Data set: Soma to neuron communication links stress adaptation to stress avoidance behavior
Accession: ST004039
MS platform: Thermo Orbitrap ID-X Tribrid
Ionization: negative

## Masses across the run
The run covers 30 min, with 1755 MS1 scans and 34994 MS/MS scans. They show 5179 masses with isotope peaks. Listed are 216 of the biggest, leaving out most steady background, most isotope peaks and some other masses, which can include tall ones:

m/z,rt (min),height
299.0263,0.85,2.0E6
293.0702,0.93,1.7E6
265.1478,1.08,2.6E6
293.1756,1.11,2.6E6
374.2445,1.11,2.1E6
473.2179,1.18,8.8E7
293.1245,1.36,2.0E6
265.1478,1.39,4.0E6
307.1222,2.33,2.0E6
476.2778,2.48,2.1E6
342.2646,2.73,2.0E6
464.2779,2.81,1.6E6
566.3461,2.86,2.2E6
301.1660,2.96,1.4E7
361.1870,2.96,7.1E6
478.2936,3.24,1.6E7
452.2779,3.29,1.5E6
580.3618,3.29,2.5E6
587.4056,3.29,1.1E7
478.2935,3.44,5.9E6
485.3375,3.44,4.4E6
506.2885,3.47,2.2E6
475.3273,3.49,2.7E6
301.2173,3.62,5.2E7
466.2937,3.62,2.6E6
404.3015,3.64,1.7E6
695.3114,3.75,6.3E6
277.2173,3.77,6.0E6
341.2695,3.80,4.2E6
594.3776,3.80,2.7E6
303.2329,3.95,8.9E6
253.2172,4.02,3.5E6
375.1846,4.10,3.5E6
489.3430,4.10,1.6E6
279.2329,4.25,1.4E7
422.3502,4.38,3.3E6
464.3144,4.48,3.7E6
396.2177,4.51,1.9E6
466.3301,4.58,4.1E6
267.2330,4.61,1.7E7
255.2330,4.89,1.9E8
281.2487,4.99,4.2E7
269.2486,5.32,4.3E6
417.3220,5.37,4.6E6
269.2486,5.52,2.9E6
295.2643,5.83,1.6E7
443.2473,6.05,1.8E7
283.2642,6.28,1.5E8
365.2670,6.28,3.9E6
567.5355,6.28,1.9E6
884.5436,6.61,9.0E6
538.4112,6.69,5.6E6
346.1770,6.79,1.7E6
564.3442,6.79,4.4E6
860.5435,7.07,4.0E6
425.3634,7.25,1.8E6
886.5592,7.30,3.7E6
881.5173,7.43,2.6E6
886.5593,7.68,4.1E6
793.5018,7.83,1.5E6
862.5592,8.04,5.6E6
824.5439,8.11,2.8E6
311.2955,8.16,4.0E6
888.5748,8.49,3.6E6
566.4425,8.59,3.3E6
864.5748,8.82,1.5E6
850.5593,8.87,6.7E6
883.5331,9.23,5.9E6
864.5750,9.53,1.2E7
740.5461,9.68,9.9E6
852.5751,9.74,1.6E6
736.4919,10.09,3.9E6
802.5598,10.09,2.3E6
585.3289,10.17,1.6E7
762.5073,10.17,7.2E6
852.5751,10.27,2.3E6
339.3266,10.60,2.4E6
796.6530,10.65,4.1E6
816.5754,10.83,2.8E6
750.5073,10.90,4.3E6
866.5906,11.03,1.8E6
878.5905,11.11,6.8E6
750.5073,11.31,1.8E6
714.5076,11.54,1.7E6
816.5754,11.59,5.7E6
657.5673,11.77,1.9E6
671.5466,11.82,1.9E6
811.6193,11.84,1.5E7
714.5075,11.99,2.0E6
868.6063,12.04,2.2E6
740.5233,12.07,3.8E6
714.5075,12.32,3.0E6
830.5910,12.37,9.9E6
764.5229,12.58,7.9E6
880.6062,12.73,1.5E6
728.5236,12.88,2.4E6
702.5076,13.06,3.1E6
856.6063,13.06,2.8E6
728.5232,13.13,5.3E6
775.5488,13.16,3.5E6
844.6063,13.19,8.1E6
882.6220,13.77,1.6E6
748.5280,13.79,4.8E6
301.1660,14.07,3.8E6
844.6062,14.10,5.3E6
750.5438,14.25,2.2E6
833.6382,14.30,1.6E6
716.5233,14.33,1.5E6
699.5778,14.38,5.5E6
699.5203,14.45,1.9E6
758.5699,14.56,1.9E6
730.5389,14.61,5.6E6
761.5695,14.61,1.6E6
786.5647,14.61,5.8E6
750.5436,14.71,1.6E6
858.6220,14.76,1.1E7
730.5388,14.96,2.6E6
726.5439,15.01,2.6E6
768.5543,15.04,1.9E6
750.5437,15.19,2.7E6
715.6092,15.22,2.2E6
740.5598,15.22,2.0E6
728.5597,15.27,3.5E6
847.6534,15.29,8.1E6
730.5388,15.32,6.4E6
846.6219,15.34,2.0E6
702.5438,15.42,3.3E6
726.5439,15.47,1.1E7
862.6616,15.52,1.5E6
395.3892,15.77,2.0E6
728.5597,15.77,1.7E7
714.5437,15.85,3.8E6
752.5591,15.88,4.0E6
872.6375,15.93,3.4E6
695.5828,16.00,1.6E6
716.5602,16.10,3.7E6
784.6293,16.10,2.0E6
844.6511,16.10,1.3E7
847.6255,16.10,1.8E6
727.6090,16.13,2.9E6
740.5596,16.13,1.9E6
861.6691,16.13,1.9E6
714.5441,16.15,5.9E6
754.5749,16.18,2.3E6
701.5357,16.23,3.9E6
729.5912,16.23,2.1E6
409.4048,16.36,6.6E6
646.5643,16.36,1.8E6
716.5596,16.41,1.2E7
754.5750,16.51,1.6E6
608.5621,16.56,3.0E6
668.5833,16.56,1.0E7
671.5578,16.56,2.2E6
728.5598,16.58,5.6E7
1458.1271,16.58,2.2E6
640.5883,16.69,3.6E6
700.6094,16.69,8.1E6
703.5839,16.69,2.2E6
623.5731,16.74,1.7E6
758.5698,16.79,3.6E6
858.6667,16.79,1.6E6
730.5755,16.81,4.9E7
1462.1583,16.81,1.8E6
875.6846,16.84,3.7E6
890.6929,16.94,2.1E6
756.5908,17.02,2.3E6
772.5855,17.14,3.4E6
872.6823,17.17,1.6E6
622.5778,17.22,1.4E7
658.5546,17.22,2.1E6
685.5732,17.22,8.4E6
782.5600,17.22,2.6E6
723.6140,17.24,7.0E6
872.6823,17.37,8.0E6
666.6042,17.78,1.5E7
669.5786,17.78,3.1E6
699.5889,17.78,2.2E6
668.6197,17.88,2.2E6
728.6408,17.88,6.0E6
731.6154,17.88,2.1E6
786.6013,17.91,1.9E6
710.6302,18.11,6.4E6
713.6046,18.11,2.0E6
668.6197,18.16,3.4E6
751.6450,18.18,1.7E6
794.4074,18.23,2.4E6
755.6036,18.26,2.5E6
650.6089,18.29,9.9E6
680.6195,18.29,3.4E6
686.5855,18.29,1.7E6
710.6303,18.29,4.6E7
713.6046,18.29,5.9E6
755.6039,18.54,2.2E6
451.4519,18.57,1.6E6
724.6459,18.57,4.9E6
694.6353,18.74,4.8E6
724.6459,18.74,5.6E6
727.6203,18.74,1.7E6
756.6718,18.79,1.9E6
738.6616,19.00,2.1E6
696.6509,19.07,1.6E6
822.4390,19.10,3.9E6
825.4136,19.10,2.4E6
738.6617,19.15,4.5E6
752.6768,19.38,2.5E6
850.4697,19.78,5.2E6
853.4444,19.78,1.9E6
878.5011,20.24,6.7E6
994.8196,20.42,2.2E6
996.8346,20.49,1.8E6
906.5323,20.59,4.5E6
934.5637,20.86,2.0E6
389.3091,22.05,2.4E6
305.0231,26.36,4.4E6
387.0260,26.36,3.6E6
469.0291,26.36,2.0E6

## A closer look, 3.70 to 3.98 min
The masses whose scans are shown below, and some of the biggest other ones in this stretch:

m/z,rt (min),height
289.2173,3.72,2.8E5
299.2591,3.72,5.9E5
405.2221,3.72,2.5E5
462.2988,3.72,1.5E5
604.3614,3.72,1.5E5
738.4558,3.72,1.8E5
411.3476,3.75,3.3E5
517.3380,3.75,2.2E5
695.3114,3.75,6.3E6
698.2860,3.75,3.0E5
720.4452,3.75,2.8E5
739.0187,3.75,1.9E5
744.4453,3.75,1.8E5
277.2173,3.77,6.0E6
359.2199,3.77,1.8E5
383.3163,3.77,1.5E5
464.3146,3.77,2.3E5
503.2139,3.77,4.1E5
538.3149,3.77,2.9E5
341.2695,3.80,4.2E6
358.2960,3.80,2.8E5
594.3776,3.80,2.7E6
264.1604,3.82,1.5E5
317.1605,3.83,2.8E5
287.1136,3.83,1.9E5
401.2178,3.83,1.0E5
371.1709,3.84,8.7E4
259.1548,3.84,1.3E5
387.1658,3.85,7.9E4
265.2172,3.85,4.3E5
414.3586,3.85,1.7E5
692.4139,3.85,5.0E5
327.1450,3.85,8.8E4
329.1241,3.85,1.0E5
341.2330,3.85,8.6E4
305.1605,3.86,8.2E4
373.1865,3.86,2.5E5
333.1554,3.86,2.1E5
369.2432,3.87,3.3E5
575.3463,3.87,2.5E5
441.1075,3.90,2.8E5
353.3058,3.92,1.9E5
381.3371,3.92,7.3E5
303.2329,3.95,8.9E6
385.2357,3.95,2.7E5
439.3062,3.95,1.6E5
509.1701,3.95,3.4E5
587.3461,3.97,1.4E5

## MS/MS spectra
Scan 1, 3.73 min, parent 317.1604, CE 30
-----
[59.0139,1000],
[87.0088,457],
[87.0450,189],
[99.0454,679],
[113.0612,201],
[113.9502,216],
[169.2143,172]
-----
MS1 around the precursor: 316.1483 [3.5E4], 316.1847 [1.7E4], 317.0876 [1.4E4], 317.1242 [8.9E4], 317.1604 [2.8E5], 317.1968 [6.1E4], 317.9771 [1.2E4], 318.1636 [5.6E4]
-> The ion is C15H25O7-. (p = 0.92).
Assigned peaks: 113.0612 C6H9O2-; 99.0454 C5H7O2-; 87.0450 C4H7O2-; 87.0088 C3H3O3-; 59.0139 C2H3O2-

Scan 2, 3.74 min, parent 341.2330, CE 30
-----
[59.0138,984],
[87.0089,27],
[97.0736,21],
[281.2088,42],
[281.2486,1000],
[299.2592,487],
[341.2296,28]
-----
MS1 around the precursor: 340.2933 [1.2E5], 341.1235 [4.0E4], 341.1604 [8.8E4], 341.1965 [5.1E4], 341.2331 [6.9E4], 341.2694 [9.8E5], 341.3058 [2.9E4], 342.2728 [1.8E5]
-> Ion formula probably C19H33O5-. A better scan would help confirm this. (p = 0.83) The spectrum may be mixed.
Assigned peaks: 341.2296 precursor; 59.0138 C2H3O2-

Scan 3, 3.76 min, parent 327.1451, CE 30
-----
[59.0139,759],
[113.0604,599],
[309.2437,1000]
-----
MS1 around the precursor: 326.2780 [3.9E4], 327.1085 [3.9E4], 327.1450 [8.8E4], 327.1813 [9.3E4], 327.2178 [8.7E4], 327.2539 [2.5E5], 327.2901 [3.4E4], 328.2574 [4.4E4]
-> Ion formula probably C16H23O7-. (p = 0.78) The spectrum may be mixed.
Assigned peaks: 113.0604 C6H9O2-; 59.0139 C2H3O2-

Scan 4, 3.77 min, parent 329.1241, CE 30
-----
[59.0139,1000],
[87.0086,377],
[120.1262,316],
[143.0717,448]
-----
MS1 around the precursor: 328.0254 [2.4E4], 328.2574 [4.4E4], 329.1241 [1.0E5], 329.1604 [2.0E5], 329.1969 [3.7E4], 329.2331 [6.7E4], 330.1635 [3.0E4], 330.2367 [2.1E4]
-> Ion formula probably C15H21O8-. A better scan would help confirm this. (p = 0.83) The spectrum may be mixed.
Assigned peaks: 143.0717 C7H11O3- (C8H10O5 lost); 87.0086 C3H3O3-; 59.0139 C2H3O2-

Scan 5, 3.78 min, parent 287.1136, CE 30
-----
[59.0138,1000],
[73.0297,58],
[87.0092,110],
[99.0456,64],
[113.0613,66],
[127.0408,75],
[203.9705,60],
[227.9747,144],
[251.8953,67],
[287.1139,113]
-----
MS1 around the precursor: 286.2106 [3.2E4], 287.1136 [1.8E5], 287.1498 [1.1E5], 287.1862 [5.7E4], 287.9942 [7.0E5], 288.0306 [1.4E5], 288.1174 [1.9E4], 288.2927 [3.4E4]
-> Ion formula probably C13H19O7-. (p = 0.56) The spectrum may be mixed.
Assigned peaks: 287.1139 precursor; 127.0408 C6H7O3- (C7H12O4 lost); 113.0613 C6H9O2- (C7H10O5 lost); 99.0456 C5H7O2- (C8H12O5 lost); 87.0092 C3H3O3-; 73.0297 C3H5O2-; 59.0138 C2H3O2-

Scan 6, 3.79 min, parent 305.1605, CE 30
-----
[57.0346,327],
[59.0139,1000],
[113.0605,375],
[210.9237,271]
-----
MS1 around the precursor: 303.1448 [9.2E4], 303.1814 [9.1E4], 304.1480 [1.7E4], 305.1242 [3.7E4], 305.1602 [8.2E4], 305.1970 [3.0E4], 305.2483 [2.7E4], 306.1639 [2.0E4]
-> Ion formula probably C14H25O7-. (p = 0.57) The spectrum may be mixed.
Assigned peaks: 113.0605 C6H9O2- (C8H16O5 lost); 59.0139 C2H3O2-; 57.0346 C3H5O-

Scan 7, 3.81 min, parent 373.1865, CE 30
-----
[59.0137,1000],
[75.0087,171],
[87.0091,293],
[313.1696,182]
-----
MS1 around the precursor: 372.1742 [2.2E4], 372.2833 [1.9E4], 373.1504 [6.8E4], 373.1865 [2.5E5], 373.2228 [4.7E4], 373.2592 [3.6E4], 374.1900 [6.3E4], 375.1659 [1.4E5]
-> The ion is C18H29O8-. (p = 0.97).
Assigned peaks: 87.0091 C3H3O3-; 75.0087 C2H3O3-; 59.0137 C2H3O2-

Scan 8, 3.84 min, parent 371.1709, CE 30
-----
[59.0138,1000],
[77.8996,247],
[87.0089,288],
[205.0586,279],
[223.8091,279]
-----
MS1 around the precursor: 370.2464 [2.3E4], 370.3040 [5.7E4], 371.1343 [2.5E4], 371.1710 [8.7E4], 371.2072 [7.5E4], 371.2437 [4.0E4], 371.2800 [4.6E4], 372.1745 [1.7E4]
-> The ion is C18H27O8-. (p = 0.90).
Assigned peaks: 87.0089 C3H3O3-; 59.0138 C2H3O2-

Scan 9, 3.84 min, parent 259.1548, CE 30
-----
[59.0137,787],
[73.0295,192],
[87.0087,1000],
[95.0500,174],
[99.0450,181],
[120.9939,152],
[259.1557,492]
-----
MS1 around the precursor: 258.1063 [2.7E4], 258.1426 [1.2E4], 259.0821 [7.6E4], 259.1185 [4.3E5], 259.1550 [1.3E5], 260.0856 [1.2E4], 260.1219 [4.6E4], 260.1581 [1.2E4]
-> The ion is C13H23O5-. (p = 1.00).
Assigned peaks: 259.1557 precursor; 99.0450 C5H7O2- (C8H16O3 lost); 95.0500 C6H7O- (C7H16O4 lost); 87.0087 C3H3O3- (C10H20O2 lost); 73.0295 C3H5O2- (C10H18O3 lost); 59.0137 C2H3O2-

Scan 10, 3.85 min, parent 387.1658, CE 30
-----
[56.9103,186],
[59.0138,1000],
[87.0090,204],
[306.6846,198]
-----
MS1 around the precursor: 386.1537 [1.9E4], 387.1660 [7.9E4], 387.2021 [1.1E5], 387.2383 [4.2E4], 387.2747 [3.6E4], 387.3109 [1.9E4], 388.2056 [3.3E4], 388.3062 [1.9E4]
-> The ion is C18H27O9-. (p = 0.92).
Assigned peaks: 87.0090 C3H3O3-; 59.0138 C2H3O2-

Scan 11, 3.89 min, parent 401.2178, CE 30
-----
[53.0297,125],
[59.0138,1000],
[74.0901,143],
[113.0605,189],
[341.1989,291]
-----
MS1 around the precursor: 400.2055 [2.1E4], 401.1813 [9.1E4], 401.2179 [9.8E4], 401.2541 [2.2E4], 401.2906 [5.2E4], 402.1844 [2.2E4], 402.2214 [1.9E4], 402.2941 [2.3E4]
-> The ion is C20H33O8-. (p = 1.00).
Assigned peaks: 113.0605 C6H9O2-; 59.0138 C2H3O2-

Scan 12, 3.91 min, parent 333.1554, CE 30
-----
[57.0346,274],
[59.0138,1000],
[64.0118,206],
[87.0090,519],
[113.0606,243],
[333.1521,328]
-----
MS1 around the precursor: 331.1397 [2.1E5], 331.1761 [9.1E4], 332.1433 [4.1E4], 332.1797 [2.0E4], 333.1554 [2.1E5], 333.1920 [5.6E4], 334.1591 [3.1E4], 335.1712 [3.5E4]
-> The ion is C15H25O8-. (p = 0.92).
Assigned peaks: 333.1521 precursor; 113.0606 C6H9O2-; 87.0090 C3H3O3-; 59.0138 C2H3O2-; 57.0346 C3H5O-

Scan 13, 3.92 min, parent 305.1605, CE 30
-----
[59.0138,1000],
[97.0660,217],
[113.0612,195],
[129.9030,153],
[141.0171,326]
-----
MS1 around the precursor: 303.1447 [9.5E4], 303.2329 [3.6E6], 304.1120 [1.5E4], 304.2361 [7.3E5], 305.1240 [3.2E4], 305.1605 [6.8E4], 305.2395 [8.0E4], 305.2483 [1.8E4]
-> Ion formula probably C14H25O7-. A better scan would help confirm this. (p = 0.87) The spectrum may be mixed.
Assigned peaks: 113.0612 C6H9O2- (C8H16O5 lost); 97.0660 C6H9O-; 59.0138 C2H3O2-

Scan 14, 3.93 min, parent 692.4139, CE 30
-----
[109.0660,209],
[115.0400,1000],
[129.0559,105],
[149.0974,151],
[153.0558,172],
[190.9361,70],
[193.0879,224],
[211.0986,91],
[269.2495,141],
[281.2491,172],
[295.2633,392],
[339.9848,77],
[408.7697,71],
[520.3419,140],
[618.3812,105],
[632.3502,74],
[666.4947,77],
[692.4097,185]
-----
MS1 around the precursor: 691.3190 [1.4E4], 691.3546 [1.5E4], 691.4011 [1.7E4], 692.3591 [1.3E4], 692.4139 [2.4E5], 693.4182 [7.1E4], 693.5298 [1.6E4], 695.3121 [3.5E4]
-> Not annotated.

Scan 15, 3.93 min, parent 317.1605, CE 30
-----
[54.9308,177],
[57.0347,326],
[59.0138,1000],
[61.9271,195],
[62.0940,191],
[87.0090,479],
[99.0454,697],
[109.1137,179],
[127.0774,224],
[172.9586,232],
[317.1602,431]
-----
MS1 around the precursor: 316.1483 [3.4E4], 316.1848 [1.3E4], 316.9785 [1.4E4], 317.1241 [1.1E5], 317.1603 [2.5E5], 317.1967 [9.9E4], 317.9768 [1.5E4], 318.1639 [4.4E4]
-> Ion formula probably C15H25O7-. (p = 0.69).
Assigned peaks: 317.1602 precursor; 127.0774 C7H11O2- (C8H14O5 lost); 99.0454 C5H7O2-; 87.0090 C3H3O3-; 59.0138 C2H3O2-; 57.0347 C3H5O-

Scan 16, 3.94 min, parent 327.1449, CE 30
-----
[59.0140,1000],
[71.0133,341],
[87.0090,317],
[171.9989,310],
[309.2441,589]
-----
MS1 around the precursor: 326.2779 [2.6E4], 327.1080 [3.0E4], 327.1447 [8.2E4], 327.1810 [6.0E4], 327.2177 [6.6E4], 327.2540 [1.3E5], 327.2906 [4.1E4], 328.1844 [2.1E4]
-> Ion formula probably C16H23O7-. (p = 0.76) The spectrum may be mixed.
Assigned peaks: 87.0090 C3H3O3-; 71.0133 C3H3O2-; 59.0140 C2H3O2-

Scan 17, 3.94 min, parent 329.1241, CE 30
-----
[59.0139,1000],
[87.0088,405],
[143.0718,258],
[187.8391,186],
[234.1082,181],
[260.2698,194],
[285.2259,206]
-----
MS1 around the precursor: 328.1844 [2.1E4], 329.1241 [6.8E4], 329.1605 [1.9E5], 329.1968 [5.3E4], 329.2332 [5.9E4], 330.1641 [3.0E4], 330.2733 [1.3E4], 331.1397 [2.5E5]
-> The ion is C15H21O8-. A better scan would help confirm this. (p = 0.92) The spectrum may be mixed.
Assigned peaks: 143.0718 C7H11O3- (C8H10O5 lost); 87.0088 C3H3O3-; 59.0139 C2H3O2-

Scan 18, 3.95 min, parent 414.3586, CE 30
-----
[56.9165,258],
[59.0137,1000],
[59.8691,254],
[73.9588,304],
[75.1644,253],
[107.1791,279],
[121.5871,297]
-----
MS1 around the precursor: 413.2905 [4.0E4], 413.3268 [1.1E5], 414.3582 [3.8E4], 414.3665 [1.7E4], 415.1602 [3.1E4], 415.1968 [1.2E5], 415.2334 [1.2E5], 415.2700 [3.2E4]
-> Ion formula probably C24H48NO4-. Some main peaks are unassigned, so the spectrum may be mixed. The spectrum may be mixed.

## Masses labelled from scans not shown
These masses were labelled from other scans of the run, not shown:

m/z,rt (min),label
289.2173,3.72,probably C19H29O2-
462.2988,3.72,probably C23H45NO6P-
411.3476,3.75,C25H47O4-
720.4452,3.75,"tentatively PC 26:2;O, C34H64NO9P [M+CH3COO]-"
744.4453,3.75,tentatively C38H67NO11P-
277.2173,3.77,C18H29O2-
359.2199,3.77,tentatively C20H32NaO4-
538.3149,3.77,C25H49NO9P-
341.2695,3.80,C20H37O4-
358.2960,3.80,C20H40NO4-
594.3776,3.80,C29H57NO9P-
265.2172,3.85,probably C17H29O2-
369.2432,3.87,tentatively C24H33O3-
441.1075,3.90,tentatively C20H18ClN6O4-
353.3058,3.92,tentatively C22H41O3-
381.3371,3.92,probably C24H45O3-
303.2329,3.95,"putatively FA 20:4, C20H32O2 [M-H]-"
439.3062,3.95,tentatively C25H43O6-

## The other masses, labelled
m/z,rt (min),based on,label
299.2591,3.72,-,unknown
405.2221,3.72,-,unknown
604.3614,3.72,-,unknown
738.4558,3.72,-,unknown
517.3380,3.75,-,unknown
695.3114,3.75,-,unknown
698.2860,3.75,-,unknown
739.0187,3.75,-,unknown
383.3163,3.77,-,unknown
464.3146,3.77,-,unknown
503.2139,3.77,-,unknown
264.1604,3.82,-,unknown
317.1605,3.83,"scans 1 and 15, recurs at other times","C15H25O7- (perhaps background, or a peak's tail)"
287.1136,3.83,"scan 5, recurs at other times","tentatively C13H19O7- (the spectrum may be mixed) (perhaps background, or a peak's tail)"
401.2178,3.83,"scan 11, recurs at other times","C20H33O8- (perhaps background, or a peak's tail)"
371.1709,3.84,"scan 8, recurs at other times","C18H27O8- (perhaps background, or a peak's tail)"
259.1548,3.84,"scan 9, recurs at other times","C13H23O5- (perhaps background, or a peak's tail)"
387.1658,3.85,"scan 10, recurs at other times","C18H27O9- (perhaps background, or a peak's tail)"
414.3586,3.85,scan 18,tentatively C24H48NO4- (the spectrum may be mixed)
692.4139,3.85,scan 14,unknown
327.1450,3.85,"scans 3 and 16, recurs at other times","tentatively C16H23O7- (the spectrum may be mixed) (perhaps background, or a peak's tail)"
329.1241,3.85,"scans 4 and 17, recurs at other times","tentatively C15H21O8- (the spectrum may be mixed) (perhaps background, or a peak's tail)"
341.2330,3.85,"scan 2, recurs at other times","tentatively C19H33O5- (the spectrum may be mixed) (perhaps background, or a peak's tail)"
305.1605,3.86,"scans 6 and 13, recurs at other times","tentatively C14H25O7- (the spectrum may be mixed) (perhaps background, or a peak's tail)"
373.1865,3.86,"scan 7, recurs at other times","C18H29O8- (perhaps background, or a peak's tail)"
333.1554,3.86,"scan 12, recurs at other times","C15H25O8- (perhaps background, or a peak's tail)"
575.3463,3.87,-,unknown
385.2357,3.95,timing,probably [M-H+CH3COONa]- of the molecule that gives 303.2329 (putatively FA 20:4)
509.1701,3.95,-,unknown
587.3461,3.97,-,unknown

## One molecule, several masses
- At 3.95 min, 2 masses probably come from one molecule, putatively FA 20:4 (C20H32O2): 303.2329 [M-H]- and 385.2357 [M-H+CH3COONa]-.